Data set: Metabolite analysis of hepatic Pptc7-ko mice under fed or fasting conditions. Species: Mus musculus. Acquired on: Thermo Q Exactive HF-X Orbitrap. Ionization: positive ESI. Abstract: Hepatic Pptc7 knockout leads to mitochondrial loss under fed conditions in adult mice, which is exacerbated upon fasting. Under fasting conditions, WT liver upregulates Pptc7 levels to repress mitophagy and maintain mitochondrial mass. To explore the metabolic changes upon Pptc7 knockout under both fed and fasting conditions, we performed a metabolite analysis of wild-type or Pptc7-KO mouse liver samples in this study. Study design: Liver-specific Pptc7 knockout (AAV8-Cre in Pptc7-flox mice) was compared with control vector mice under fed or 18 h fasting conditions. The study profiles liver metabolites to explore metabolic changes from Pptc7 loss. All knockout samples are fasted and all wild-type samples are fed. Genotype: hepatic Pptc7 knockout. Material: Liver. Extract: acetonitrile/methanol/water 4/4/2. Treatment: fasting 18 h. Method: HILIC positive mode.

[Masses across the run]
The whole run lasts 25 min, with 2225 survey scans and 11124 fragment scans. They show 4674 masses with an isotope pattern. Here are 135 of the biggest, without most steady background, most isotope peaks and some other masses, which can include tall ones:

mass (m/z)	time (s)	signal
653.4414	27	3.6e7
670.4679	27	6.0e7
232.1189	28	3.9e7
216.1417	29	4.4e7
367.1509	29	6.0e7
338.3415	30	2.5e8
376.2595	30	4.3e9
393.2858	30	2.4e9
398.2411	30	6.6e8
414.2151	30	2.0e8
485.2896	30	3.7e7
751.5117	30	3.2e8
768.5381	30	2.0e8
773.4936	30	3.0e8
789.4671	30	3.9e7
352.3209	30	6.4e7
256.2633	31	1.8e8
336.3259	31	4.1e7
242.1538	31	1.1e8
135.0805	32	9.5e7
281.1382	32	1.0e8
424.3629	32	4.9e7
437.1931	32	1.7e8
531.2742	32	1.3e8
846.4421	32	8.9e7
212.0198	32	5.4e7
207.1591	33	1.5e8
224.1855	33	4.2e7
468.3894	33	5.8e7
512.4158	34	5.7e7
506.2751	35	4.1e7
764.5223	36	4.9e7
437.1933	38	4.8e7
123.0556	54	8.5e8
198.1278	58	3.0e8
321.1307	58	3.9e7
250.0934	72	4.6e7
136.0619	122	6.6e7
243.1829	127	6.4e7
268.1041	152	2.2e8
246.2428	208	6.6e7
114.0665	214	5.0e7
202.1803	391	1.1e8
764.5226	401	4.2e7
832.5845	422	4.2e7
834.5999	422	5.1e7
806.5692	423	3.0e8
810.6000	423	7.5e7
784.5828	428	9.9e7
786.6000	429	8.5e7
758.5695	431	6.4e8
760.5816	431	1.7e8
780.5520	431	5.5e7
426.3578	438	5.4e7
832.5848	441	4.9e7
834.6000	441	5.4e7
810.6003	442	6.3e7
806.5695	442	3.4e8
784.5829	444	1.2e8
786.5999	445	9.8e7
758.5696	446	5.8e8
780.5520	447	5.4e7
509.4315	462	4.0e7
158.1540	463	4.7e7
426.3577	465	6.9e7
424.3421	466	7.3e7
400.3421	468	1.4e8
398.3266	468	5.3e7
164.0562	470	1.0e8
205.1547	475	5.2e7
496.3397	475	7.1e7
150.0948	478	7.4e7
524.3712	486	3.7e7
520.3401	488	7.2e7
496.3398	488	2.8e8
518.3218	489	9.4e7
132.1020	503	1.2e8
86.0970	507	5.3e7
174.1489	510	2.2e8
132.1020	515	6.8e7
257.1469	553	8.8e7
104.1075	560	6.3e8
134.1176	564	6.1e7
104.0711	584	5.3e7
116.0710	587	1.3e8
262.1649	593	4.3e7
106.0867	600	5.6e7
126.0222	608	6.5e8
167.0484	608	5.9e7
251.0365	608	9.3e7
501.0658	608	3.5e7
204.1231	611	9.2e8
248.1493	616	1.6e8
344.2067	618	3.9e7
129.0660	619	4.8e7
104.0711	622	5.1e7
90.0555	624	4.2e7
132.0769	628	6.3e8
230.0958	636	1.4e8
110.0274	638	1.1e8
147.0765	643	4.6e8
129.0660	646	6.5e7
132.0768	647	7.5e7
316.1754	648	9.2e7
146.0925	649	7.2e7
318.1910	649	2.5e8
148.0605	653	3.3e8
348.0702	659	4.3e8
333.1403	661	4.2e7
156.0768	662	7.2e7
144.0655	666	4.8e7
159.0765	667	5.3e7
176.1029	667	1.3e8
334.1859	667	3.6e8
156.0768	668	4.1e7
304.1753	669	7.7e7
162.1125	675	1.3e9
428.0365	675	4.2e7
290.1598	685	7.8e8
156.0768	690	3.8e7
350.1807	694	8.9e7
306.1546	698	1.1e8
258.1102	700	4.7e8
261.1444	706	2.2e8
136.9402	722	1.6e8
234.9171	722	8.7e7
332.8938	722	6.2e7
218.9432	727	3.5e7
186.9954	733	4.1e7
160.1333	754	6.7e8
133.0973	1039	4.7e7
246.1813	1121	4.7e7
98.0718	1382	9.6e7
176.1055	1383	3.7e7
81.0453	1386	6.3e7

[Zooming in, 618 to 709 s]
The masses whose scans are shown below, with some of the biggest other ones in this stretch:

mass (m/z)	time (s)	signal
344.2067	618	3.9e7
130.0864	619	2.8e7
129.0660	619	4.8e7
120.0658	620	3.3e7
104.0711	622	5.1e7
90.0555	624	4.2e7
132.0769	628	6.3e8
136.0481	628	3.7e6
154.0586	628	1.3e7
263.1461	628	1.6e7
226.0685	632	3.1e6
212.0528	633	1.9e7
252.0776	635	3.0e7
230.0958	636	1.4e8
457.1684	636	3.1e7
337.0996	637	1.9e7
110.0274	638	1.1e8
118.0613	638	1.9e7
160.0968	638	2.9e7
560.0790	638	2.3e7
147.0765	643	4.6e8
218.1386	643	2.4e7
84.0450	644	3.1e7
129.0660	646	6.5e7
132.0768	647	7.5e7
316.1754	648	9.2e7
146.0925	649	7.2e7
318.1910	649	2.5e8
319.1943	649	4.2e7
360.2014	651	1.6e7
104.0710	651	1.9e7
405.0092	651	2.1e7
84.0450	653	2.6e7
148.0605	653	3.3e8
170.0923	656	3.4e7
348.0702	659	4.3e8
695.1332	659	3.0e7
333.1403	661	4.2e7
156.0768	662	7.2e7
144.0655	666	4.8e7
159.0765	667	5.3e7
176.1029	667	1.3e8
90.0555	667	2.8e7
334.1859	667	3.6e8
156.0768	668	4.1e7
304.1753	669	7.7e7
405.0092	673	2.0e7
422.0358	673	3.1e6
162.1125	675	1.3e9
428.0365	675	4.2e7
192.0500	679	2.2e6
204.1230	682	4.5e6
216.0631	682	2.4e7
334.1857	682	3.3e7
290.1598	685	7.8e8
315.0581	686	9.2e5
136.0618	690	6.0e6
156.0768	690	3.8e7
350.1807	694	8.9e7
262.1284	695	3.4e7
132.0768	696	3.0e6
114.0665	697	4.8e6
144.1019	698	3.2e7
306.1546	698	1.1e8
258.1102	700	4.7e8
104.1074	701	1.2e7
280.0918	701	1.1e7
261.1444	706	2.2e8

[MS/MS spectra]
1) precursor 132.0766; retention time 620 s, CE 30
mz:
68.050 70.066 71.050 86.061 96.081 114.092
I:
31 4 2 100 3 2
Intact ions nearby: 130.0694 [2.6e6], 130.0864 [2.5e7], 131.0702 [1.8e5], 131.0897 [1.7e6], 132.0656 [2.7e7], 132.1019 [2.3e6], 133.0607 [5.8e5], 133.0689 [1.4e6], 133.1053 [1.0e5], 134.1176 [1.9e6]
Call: C4H10N3O2+; most likely C4H9N3O2 as [M+H]+. No structure assigned. The spectrum may be mixed.

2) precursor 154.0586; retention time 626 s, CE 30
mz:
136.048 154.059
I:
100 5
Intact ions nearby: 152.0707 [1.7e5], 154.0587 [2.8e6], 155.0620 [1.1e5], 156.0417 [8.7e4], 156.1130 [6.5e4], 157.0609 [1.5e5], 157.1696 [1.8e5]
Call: Elutes with scan 1, and together they fit one molecule, C4H9N3O2, as [M+H]+ there and [M+Na]+ here. [M+Na]+ of C4H9N3O2; best candidate, uncertain: Creatine, CN(CC(=O)O)C(=N)N. This scan alone may not settle the call.
Chance of each structure for C4H9N3O2 [M+Na]+: Creatine, CN(CC(=O)O)C(=N)N: 69%; 2-carbamimidamidopropanoic acid, CC(NC(=N)N)C(=O)O: 6%; not listed: 25%
Assigned peaks: 136.048 C4H7N3NaO+; 154.059 precursor

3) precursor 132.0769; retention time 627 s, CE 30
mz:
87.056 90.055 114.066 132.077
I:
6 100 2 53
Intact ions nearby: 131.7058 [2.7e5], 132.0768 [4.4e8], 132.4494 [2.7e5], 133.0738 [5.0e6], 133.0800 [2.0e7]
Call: Comes out with scan 2, and the two masses fit one molecule, C4H9N3O2, as [M+Na]+ there and [M+H]+ here. Tentatively Creatine, CN(CC(=O)O)C(=N)N or a related isomer (C4H9N3O2, [M+H]+).
Chance of each structure for C4H9N3O2 [M+H]+: Creatine, CN(CC(=O)O)C(=N)N: 43%; not listed: 57%
Assigned peaks: 87.056 C3H7N2O+; 90.055 C3H8NO2+; 132.077 precursor

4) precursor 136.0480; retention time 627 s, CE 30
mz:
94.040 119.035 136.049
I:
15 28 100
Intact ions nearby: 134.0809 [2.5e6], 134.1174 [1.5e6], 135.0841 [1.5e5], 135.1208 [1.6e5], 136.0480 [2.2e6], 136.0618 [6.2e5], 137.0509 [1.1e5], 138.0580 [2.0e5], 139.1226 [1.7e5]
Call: Elutes with scan 2, which has this ion among its fragments, so it may be a piece formed before the scan. From this scan alone: Ion formula C4H7N3NaO+; adduct and structure open. This ion alone may not settle the call.

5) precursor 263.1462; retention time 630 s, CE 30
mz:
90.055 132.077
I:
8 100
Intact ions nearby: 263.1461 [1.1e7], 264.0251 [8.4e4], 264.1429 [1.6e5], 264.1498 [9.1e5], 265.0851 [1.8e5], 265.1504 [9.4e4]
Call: Elutes with scan 2, and together they fit one molecule, C4H9N3O2, as [M+Na]+ there and [2M+H]+ here. So this ion is probably C8H19N6O4+.
Assigned peaks: 90.055 C3H8NO2+; 132.077 C4H10N3O2+

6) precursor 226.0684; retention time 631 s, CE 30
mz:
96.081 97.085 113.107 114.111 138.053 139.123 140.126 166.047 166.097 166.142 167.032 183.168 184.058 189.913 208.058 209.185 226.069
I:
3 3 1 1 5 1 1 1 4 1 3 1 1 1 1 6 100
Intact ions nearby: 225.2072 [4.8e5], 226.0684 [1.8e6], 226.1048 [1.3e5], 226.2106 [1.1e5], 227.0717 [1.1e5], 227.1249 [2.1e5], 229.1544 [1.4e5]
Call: C8H13NNaO5+; most likely C8H13NO5 as [M+Na]+. No structure assigned.

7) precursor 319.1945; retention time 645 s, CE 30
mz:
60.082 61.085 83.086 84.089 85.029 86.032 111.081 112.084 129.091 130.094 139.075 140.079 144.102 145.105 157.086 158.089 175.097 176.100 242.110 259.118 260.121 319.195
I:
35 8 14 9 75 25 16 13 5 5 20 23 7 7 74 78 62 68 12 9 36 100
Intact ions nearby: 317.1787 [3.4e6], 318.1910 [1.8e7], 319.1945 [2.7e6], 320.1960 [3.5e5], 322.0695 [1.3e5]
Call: Ion formula C15H28NO6+; adduct and structure open. What was isolated is the M+1 isotope of that ion.

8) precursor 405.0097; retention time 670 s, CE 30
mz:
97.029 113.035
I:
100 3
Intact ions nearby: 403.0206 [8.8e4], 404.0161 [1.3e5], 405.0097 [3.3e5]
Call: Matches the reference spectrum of Uridine 5'-diphosphate. Formula C9H14N2O12P2, ion [M+H]+, structure O=c1ccn(C2OC(COP(=O)(O)OP(=O)(O)O)C(O)C2O)c(=O)[nH]1.
Assigned peaks: 97.029 C5H5O2+; 113.035 C4H5N2O2+ (piece *n1ccc(=O)[nH]c1=O)

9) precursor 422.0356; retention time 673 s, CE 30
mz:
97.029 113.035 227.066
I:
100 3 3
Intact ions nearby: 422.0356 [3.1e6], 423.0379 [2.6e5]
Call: Appears at about the same time as scan 8, and the two masses fit one molecule, C9H14N2O12P2, as [M+H]+ there and [M+NH4]+ here. [M+NH4]+ of C9H14N2O12P2, probably Uridine 5'-diphosphate, O=c1ccn(C2OC(COP(=O)(O)OP(=O)(O)O)C(O)C2O)c(=O)[nH]1. Likely class: Pyrimidine nucleotides.
Chance of each structure for C9H14N2O12P2 [M+NH4]+: Uridine 5'-diphosphate, O=c1ccn(C2OC(COP(=O)(O)OP(=O)(O)O)C(O)C2O)c(=O)[nH]1: 88%; not listed: 12%
Assigned peaks: 97.029 C5H5O2+

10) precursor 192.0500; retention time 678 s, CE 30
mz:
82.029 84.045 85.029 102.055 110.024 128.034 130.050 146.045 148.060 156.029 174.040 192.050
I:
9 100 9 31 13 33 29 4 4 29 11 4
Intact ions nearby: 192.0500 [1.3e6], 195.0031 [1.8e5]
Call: [M+H]+ of C6H9NO6; best candidate, uncertain: Carboxyglutamic acid, NC(CC(C(=O)O)C(=O)O)C(=O)O.
Chance of each structure for C6H9NO6 [M+H]+: Carboxyglutamic acid, NC(CC(C(=O)O)C(=O)O)C(=O)O: 55%; not listed: 45%
Assigned peaks: 82.029 C4H4NO+; 84.045 C4H6NO+; 85.029 C4H5O2+; 102.055 C4H8NO2+; 110.024 C5H4NO2+; 128.034 C5H6NO3+; 130.050 C5H8NO3+; 146.045 C5H8NO4+; 148.060 C5H10NO4+; 156.029 C6H6NO4+; 174.040 C6H8NO5+; 192.050 precursor

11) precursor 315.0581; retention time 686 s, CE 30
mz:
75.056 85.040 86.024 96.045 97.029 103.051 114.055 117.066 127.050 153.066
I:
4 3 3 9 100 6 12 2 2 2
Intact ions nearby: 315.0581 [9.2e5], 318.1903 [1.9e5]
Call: [M+H]+ of C8H15N2O9P; best candidate, uncertain: Phosphoribosyl-N-formylglycineamide, O=CNCC(=O)NC1OC(COP(=O)(O)O)C(O)C1O.
Chance of each structure for C8H15N2O9P [M+H]+: Phosphoribosyl-N-formylglycineamide, O=CNCC(=O)NC1OC(COP(=O)(O)O)C(O)C1O: 56%; O=CNCC(=O)NC1OCC(O)C(O)C1OP(=O)(O)O: 4%; NC(=O)CN(C=O)C1OC(CO)C(O)C1OP(=O)(O)O: 4%; not listed: 36%
Assigned peaks: 75.056 C2H7N2O+; 96.045 C5H6NO+; 97.029 C5H5O2+; 103.051 C3H7N2O2+; 114.055 C5H8NO2+

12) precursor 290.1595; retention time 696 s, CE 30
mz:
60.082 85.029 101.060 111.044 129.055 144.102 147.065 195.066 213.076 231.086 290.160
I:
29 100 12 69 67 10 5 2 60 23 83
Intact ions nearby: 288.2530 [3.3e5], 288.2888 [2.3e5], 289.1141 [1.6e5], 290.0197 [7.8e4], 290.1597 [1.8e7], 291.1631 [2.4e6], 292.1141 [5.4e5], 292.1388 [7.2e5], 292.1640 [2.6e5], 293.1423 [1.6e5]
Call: Lipid CAR 6:1;O2 (C13H23NO6, [M+H]+), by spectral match. The places of the oxygens and of any double bond are not determined.
Assigned peaks: 60.082 C3H10N+; 85.029 C4H5O2+; 111.044 C6H7O2+; 129.055 C6H9O3+; 144.102 C7H14NO2+; 213.076 C10H13O5+; 231.086 C10H15O6+; 290.160 precursor

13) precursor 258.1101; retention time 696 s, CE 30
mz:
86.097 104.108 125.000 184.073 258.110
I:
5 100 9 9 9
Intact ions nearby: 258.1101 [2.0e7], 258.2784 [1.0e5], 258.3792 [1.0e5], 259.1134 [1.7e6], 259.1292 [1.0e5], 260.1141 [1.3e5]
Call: Putatively Glycero-3-phosphocholine (C8H21NO6P, [M]+): [N+](C)(C)(C)CCOP(=O)(O)OCC(O)CO.
Assigned peaks: 86.097 C5H12N+; 104.108 C5H14NO+; 125.000 C2H6O4P+; 184.073 C5H15NO4P+; 258.110 precursor

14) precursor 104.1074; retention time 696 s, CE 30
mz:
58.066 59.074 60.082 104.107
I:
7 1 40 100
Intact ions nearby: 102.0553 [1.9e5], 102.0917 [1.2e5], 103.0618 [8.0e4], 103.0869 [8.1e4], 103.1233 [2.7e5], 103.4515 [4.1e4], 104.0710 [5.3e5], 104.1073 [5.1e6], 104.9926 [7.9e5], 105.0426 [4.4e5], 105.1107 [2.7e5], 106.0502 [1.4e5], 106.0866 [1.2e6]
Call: Comes out with scan 13, which has this ion among its fragments, so it may be a piece formed before the scan. Without that clue: Best structure, with high confidence: Choline, C[N+](C)(C)CCO (C5H14NO, [M]+).
Chance of each structure for C5H14NO [M]+: Choline, C[N+](C)(C)CCO: 93%; not listed: 7%
Assigned peaks: 58.066 C3H8N+ dimethyliminium; 60.082 C3H10N+ protonated trimethylamine; 104.107 precursor

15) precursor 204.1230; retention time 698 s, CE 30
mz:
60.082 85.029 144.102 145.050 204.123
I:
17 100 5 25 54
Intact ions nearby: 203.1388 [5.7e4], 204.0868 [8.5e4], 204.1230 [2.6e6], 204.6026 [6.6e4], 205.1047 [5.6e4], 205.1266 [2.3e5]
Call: Ion formula C9H18NO4+; adduct and structure open. Likely class: Carboxylic acids and derivatives.
Assigned peaks: 60.082 C3H10N+; 85.029 C4H5O2+; 144.102 C7H14NO2+; 145.050 C6H9O4+; 204.123 precursor

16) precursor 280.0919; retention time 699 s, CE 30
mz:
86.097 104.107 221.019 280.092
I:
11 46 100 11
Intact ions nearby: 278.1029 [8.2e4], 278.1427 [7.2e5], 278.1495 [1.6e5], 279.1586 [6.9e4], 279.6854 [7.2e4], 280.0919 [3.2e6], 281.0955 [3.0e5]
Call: Best structure, with high confidence: Glycero-3-phosphocholine, C[N+](C)(C)CCOP(=O)([O-])OCC(O)CO (C8H20NO6P, [M+Na]+). Likely class: Glycerophospholipids.
Chance of each structure for C8H20NO6P [M+Na]+: Glycero-3-phosphocholine, C[N+](C)(C)CCOP(=O)([O-])OCC(O)CO: 98%; not listed: 2%
Assigned peaks: 86.097 C5H12N+; 104.107 C5H14NO+ choline; 221.019 C5H11NaO6P+ (piece *CCOP(=O)([O-])OCC(O)CO); 280.092 precursor

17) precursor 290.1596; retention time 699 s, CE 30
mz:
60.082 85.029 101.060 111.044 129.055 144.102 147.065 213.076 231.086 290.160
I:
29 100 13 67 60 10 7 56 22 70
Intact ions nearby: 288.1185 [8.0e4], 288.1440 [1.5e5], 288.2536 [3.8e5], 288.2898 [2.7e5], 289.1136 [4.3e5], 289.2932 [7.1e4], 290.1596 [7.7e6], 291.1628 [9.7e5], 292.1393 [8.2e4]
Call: CAR 6:1;O2, C13H23NO6, [M+H]+ (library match).
Assigned peaks: 60.082 C3H10N+; 85.029 C4H5O2+; 111.044 C6H7O2+; 129.055 C6H9O3+; 144.102 C7H14NO2+; 213.076 C10H13O5+; 231.086 C10H15O6+; 290.160 precursor

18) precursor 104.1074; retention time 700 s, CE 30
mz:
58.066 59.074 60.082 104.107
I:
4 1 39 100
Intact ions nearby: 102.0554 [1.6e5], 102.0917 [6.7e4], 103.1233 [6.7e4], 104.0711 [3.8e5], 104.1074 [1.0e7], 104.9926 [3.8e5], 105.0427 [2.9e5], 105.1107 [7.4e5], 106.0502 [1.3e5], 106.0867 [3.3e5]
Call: Comes out with scan 13, which has this ion among its fragments, so it may be a piece formed before the scan. Without that clue: Ion formula C5H14NO+; adduct and structure open. Possibly formed in the source.
Assigned peaks: 58.066 C3H8N+; 60.082 C3H10N+; 104.107 precursor

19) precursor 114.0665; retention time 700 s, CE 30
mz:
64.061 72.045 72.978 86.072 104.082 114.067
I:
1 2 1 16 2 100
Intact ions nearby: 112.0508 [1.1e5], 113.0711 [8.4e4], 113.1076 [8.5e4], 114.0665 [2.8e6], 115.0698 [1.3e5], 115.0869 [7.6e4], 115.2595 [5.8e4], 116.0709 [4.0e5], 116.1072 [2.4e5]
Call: Ion formula C4H8N3O+; adduct and structure open. Possibly formed in the source.
Assigned peaks: 72.045 C3H6NO+; 86.072 C3H8N3+; 114.067 precursor

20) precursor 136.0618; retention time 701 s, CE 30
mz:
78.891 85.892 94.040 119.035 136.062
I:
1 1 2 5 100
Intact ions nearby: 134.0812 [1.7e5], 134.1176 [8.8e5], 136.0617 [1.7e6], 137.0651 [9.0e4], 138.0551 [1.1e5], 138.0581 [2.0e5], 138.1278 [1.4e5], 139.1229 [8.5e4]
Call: Ion formula C5H6N5+; adduct and structure open. Possibly formed in the source.
Assigned peaks: 94.040 C4H4N3+; 119.035 C5H3N4+; 136.062 precursor

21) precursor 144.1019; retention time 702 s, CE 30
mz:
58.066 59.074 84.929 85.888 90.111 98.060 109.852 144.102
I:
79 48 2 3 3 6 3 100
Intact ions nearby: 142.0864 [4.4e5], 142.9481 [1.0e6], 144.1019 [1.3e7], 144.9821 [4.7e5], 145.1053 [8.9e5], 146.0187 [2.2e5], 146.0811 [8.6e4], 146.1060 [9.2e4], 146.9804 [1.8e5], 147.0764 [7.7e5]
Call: Ion formula C7H14NO2+; adduct and structure open.
Assigned peaks: 58.066 C3H8N+; 98.060 C5H8NO+; 144.102 precursor

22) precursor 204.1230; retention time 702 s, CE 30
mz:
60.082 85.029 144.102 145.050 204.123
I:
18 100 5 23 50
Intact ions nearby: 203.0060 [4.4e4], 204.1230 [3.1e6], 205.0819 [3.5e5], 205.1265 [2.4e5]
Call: Ion formula C9H18NO4+; adduct and structure open.
Assigned peaks: 60.082 C3H10N+; 85.029 C4H5O2+; 144.102 C7H14NO2+; 145.050 C6H9O4+; 204.123 precursor

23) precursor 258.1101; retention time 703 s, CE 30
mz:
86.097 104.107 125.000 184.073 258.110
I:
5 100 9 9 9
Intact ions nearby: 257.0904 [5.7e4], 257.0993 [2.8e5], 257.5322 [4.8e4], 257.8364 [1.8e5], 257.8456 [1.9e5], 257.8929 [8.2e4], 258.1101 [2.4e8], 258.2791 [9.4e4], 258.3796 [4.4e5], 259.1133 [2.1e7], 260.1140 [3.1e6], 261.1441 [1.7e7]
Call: Elutes with scan 16, and the two masses fit one molecule, C8H20NO6P, as [M+Na]+ there and [M+H]+ here. Going by this scan only: Putatively Glycero-3-phosphocholine (C8H21NO6P, [M]+): C[N+](C)(C)CCOP(=O)(O)OCC(O)CO Regioisomers cannot be ruled out by MS2.
Assigned peaks: 86.097 C5H12N+; 104.107 C5H14NO+; 125.000 C2H6O4P+; 184.073 C5H15NO4P+; 258.110 precursor

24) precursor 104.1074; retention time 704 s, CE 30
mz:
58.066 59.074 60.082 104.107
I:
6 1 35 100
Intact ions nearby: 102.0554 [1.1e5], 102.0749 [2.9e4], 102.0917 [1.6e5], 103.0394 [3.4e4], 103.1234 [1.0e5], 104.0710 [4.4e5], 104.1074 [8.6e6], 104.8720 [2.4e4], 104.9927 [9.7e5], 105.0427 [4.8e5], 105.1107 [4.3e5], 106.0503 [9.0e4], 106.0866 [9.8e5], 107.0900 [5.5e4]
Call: Appears at about the same time as scan 13, whose fragments include this mass, so it may be a piece formed before the scan. Going by this scan only: Ion formula C5H14NO+; adduct and structure open. Likely class: Organonitrogen compounds. Possibly formed in the source.
Assigned peaks: 58.066 C3H8N+; 60.082 C3H10N+; 104.107 precursor

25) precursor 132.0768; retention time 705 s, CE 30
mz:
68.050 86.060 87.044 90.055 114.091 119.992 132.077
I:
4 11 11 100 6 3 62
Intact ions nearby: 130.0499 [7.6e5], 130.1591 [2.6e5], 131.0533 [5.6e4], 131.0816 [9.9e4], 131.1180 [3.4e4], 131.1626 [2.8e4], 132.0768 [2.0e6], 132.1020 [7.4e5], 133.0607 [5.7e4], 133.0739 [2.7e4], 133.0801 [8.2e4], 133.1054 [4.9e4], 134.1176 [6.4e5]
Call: Tentative: Creatine (C4H9N3O2, [M+H]+), CN(CC(=O)O)C(=N)N, or a close isomer.
Assigned peaks: 90.055 C3H8NO2+; 132.077 precursor

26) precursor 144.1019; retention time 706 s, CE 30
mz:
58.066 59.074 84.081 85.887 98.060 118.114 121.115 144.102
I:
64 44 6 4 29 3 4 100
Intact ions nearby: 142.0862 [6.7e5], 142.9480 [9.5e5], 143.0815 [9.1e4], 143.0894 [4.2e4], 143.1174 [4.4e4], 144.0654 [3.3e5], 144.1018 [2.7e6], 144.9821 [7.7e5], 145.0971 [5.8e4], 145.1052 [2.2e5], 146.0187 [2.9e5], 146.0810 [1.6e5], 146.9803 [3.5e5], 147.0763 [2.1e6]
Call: Ion formula C7H14NO2+; adduct and structure open.
Assigned peaks: 58.066 C3H8N+; 84.081 C5H10N+; 98.060 C5H8NO+; 144.102 precursor

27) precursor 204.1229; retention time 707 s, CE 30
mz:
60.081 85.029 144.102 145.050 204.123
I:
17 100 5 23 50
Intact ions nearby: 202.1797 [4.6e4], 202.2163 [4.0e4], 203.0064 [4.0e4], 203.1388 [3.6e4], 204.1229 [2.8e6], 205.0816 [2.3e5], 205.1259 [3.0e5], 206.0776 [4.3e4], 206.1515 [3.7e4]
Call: Ion formula C9H18NO4+; adduct and structure open. Likely class: Carboxylic acids and derivatives.
Assigned peaks: 60.081 C3H10N+; 85.029 C4H5O2+; 144.102 C7H14NO2+; 145.050 C6H9O4+; 204.123 precursor

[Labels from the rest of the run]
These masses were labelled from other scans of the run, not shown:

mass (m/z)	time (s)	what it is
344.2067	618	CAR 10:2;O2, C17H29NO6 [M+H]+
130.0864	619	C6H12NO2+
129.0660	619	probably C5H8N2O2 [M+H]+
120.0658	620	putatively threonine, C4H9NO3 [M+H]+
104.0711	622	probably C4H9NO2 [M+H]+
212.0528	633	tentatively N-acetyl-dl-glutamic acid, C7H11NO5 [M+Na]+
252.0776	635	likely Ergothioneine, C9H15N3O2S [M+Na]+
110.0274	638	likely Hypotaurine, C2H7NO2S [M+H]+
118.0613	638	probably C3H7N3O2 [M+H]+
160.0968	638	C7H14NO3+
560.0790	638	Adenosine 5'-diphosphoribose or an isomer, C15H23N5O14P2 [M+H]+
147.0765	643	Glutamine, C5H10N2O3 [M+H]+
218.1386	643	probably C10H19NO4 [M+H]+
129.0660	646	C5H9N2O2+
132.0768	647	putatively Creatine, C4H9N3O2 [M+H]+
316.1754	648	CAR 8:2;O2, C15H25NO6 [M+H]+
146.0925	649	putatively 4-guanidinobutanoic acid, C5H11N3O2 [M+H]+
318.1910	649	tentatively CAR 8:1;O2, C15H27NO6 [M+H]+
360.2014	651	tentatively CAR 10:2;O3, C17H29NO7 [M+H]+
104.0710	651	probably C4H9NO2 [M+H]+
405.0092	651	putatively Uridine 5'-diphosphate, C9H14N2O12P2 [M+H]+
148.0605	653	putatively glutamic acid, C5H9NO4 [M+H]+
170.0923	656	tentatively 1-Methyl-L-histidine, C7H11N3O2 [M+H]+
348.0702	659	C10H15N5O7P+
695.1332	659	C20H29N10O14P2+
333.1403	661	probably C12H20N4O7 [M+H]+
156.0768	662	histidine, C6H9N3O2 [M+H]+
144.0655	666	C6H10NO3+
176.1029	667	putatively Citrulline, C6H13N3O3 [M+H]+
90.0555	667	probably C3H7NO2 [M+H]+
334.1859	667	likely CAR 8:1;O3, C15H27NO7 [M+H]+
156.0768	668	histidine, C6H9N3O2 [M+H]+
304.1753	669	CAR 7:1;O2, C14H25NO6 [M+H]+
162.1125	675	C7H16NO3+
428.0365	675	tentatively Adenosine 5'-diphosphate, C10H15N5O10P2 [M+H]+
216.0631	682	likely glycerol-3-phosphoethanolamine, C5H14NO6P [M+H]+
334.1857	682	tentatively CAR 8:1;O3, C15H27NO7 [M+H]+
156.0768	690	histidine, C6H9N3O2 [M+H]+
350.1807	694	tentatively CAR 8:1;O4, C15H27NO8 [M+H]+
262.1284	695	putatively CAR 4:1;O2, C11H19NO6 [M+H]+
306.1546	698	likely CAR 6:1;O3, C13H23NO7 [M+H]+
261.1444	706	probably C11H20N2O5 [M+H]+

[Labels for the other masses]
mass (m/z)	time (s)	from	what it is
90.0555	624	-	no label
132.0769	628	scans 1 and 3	tentatively Creatine or an isomer, C4H9N3O2 [M+H]+
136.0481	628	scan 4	probably C4H7N3NaO+
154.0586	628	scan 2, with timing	probably [M+Na]+ of the molecule that gives 132.0769 (tentatively Creatine or an isomer)
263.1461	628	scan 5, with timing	probably [2M+H]+ of the molecule that gives 132.0769 (tentatively Creatine or an isomer)
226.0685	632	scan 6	probably C8H13NO5 [M+Na]+
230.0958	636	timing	probably [M+H]+ of the molecule that gives 252.0776 (likely Ergothioneine)
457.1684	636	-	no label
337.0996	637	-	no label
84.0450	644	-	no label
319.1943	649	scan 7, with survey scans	probably an isotope peak of 318.1910
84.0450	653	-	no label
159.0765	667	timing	probably [M+H-NH3]+ of the molecule that gives 176.1029 (putatively Citrulline)
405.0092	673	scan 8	putatively Uridine 5'-diphosphate, C9H14N2O12P2 [M+H]+
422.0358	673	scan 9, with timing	probably [M+NH4]+ of the molecule that gives 405.0092 (putatively Uridine 5'-diphosphate)
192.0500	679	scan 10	tentatively Carboxyglutamic acid, C6H9NO6 [M+H]+
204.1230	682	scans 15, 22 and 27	C9H18NO4+
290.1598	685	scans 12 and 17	putatively CAR 6:1;O2, C13H23NO6 [M+H]+
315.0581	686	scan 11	tentatively Phosphoribosyl-N-formylglycineamide, C8H15N2O9P [M+H]+
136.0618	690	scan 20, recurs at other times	C5H6N5+ (perhaps background, or a peak's tail)
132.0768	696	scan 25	tentatively Creatine or an isomer, C4H9N3O2 [M+H]+
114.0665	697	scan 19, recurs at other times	C4H8N3O+ (perhaps background, or a peak's tail)
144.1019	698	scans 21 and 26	C7H14NO2+
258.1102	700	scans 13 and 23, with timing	putatively Glycero-3-phosphocholine, C8H21NO6P [M]+, though it may just be [M+H]+ of the molecule that gives 280.0918 (Glycero-3-phosphocholine)
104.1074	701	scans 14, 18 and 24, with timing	Choline, C5H14NO [M]+, though it may just be an in-source fragment of the molecule that gives 258.1102 (putatively Glycero-3-phosphocholine)
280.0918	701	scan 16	Glycero-3-phosphocholine, C8H20NO6P [M+Na]+

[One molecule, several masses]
- At 628 s, 3 masses probably come from one molecule, tentatively Creatine or an isomer (C4H9N3O2): 132.0769 [M+H]+, 154.0586 [M+Na]+ and 263.1461 [2M+H]+.
- At 635 s, 2 masses probably come from one molecule, likely Ergothioneine (C9H15N3O2S): 252.0776 [M+Na]+ and 230.0958 [M+H]+.
- At 667 s, 2 masses probably come from one molecule, putatively Citrulline (C6H13N3O3): 176.1029 [M+H]+ and 159.0765 [M+H-NH3]+.
- At 673 s, 2 masses probably come from one molecule, putatively Uridine 5'-diphosphate (C9H14N2O12P2): 405.0092 [M+H]+ and 422.0358 [M+NH4]+.